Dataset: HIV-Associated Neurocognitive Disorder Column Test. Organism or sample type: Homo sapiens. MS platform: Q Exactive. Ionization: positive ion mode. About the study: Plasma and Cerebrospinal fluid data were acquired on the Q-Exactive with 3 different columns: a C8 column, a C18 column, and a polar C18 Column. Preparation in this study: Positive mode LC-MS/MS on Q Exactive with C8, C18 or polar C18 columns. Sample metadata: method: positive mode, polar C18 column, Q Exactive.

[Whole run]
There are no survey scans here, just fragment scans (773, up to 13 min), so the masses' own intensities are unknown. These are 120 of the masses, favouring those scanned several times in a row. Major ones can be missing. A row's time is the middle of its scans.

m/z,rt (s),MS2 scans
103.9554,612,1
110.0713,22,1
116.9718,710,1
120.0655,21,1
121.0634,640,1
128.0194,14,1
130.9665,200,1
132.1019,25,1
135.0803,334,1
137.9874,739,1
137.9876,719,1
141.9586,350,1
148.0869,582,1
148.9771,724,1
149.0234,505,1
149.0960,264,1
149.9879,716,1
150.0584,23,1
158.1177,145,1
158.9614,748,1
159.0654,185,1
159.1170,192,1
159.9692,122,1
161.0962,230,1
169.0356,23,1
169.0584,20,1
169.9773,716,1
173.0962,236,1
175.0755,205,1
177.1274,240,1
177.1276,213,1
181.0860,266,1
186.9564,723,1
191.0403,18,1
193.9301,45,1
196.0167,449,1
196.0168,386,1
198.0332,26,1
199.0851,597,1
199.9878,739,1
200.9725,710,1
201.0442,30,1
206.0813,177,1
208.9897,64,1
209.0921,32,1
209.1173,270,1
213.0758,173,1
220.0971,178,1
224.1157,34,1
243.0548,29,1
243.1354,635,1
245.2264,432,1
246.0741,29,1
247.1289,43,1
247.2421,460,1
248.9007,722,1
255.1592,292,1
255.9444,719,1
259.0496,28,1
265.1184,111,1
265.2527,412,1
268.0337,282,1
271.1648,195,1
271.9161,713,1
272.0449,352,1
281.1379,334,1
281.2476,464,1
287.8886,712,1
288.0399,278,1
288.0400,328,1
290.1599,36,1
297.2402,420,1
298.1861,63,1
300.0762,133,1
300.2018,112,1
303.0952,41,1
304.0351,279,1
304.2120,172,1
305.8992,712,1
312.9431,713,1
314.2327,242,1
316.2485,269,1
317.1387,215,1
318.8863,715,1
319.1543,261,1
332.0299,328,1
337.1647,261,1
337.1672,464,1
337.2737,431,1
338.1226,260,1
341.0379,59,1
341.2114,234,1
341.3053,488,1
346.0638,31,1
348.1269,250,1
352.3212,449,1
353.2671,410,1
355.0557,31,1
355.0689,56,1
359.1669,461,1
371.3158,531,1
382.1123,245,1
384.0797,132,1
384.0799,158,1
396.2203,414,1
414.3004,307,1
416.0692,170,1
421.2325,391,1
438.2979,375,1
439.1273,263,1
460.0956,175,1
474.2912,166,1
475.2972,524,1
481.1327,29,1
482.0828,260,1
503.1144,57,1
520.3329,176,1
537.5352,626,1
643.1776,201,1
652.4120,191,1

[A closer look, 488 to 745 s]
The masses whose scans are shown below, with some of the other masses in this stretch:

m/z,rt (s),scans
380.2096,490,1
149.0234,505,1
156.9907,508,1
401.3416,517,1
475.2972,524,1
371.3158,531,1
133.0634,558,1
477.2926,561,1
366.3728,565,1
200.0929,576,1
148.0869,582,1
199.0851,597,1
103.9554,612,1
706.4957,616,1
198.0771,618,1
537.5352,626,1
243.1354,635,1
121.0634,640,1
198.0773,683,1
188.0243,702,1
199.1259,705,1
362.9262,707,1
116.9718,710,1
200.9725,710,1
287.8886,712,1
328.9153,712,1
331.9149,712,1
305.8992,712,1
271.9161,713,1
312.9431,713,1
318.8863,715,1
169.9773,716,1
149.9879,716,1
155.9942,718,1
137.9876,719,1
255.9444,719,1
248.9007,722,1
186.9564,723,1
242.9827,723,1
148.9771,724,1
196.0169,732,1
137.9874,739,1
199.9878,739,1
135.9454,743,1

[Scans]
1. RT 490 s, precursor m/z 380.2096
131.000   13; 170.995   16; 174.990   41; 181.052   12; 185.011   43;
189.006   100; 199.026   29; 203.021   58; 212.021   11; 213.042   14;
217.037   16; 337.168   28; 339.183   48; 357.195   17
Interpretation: Reads as metal adduct ion.

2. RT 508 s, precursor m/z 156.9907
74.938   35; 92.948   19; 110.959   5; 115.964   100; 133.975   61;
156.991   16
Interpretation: Reads as inorganic or metal-containing ion.

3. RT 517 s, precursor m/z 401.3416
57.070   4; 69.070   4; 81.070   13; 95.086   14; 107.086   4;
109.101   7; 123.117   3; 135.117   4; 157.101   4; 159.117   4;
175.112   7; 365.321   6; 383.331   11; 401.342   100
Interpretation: Likely 7-Oxocholesterol, CC(C)CCCC(C)C1CCC2C3C(=O)C=C4CC(O)CCC4(C)C3CCC12C or a close isomer (C27H44O2, [M+H]+). Class: Steroids and steroid derivatives.
Annotated peaks:
- 57.070 C4H9+
- 69.070 C5H9+
- 81.070 C6H9+
- 95.086 C7H11+
- 107.086 C8H11+
- 109.101 C8H13+
- 123.117 C9H15+
- 135.117 C10H15+
- 157.101 C12H13+
- 159.117 C12H15+
- 175.112 C12H15O+
- 365.321 C27H41+ (2 H2O lost)
- 383.331 C27H43O+ (H2O lost)
- 401.342 C27H45O2+ (precursor)
Candidates for C27H44O2 [M+H]+, with the chance of each:
- 7-Oxocholesterol, CC(C)CCCC(C)C1CCC2C3C(=O)C=C4CC(O)CCC4(C)C3CCC12C, p=35%
- CC(C)CCCC(C)C1CCC2C3C(=O)C4OC45CCCCC5(C)C3CCC12C, p=6%
- CC(C)CCCC(C)C1CCC2C3C(C=O)=C4CC(O)CCC4(C)C3CCC12C, p=4%
- CC(C)CCCC(C)C1CCC2C3C(=O)C=C4CCCC(O)C4(C)C3CCC12C, p=4%
- CC(C)CCCC(C)C1CCC2C3=C(CCC21C)C1(C)CCC(O)CC1C(=O)C3 (in silico), p=3%
- not listed, p=48%

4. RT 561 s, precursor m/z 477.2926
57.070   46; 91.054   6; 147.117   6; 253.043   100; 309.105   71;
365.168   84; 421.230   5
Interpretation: Best ion formula, uncertain: C28H43FO3P+.
Annotated peaks:
- 57.070 C4H9+
- 91.054 C7H7+
- 147.117 C11H15+
- 253.043 C12H11FO3P+
- 309.105 C16H19FO3P+
- 365.168 C20H27FO3P+
- 421.230 C24H35FO3P+ (C4H8 lost)
Candidates for C28H42FO3P [M+H]+, with the chance of each:
- CC(C)(C)c1ccc(OP(=O)(F)Oc2ccc(C(C)(C)C)cc2C(C)(C)C)c(C(C)(C)C)c1, p=49%
- not listed, p=51%

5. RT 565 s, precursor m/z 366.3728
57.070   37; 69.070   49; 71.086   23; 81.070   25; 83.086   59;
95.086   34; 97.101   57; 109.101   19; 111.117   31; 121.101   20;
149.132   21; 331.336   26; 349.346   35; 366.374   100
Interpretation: Likely formula C24H47NO ([M+H]+, ion C24H48NO+). Class: Fatty Acyls.
Annotated peaks:
- 57.070 C4H9+
- 69.070 C5H9+
- 71.086 C5H11+
- 81.070 C6H9+
- 83.086 C6H11+
- 95.086 C7H11+
- 97.101 C7H13+
- 109.101 C8H13+
- 111.117 C8H15+
- 121.101 C9H13+
- 149.132 C11H17+
- 331.336 C24H43+ (H2O + NH3 lost)
- 349.346 C24H45O+ (NH3 lost)
- 366.374 C24H48NO+ (precursor)

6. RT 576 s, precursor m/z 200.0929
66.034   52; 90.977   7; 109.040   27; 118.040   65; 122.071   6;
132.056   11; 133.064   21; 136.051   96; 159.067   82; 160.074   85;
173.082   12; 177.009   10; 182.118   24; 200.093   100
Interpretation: Ion formula C10H10N5+; adduct and structure open.
Annotated peaks:
- 66.034 C4H4N+
- 118.040 C6H4N3+ (C4H6N2 lost)
- 122.071 C6H8N3+ (C4H2N2 lost)
- 132.056 C7H6N3+ (C3H4N2 lost)
- 133.064 C7H7N3+•
- 159.067 C8H7N4+ (C2H3N lost)
- 160.074 C8H8N4+•
- 173.082 C9H9N4+ (HCN lost)
- 200.093 C10H10N5+ (precursor)

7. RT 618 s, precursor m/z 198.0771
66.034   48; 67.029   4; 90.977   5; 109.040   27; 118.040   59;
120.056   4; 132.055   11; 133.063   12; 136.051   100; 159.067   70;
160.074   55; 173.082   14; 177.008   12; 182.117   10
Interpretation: Precursor loses C5H8O4 to 66.034. By mass alone: 159.067 C8H7N4+, 118.040 C6H4N3+, 66.034 C4H4N+.

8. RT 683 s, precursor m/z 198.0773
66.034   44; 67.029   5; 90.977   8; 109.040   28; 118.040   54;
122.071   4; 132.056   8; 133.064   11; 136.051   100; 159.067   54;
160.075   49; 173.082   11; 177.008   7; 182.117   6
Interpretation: Precursor loses C5H8O4 to 66.034. By mass alone: 132.056 C7H6N3+, 118.040 C6H4N3+, 66.034 C4H4N+.

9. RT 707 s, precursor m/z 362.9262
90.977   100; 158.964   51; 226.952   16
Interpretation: Reads as salt cluster ion.

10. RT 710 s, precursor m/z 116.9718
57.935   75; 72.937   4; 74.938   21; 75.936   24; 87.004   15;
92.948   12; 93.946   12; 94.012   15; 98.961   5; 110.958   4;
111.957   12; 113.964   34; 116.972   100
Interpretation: Reads as inorganic or metal-containing ion.

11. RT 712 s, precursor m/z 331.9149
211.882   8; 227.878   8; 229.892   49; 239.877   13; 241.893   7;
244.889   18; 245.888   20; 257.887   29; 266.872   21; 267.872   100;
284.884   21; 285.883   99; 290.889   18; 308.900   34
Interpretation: Reads as inorganic or metal-containing ion.

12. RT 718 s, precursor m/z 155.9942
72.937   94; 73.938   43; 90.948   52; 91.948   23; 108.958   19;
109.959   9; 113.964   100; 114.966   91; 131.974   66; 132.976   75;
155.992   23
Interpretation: Reads as inorganic or metal-containing ion.

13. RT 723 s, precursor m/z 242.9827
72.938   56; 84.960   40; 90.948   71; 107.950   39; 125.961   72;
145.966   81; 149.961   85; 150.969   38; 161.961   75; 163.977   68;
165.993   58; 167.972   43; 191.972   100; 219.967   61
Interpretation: Reads as inorganic or metal-containing ion.

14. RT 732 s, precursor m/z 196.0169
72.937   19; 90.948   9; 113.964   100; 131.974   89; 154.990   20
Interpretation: Reads as inorganic or metal-containing ion.

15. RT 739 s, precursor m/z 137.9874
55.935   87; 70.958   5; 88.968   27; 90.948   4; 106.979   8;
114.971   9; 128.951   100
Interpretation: Reads as inorganic or metal-containing ion.

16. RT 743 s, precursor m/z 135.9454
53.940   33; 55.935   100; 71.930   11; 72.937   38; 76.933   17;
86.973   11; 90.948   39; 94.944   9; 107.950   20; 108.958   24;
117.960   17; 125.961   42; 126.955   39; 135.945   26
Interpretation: Reads as inorganic or metal-containing ion.

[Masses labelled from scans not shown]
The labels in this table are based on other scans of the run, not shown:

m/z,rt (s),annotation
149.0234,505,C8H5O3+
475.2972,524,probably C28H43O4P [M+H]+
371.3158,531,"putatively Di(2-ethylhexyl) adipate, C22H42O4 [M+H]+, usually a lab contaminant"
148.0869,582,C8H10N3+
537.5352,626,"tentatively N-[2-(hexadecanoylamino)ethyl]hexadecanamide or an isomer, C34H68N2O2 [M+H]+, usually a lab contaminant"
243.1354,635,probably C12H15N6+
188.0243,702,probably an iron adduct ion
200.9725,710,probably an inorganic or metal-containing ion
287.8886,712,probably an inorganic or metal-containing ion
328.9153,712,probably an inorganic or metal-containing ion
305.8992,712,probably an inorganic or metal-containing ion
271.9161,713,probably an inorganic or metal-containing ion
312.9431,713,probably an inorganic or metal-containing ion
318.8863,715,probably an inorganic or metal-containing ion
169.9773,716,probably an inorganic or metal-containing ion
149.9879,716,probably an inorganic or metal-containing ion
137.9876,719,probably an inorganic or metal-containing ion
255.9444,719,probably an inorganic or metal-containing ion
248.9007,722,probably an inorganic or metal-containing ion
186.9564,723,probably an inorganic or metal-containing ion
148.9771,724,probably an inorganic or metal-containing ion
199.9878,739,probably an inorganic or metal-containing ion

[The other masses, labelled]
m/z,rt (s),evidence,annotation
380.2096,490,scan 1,probably a metal adduct ion
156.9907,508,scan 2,probably an inorganic or metal-containing ion
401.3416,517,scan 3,"likely 7-Oxocholesterol or an isomer, C27H44O2 [M+H]+"
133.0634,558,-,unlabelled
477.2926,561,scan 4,tentatively C28H43FO3P+
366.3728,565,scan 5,probably C24H47NO [M+H]+
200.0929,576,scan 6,C10H10N5+
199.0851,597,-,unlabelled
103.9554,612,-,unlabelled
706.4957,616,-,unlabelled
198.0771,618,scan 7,unlabelled
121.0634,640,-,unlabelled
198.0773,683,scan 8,unlabelled
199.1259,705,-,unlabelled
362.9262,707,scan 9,probably a salt cluster ion
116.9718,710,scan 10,probably an inorganic or metal-containing ion
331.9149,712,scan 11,probably an inorganic or metal-containing ion
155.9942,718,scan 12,probably an inorganic or metal-containing ion
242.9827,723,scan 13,probably an inorganic or metal-containing ion
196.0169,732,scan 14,probably an inorganic or metal-containing ion
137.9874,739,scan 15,probably an inorganic or metal-containing ion
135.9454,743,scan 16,probably an inorganic or metal-containing ion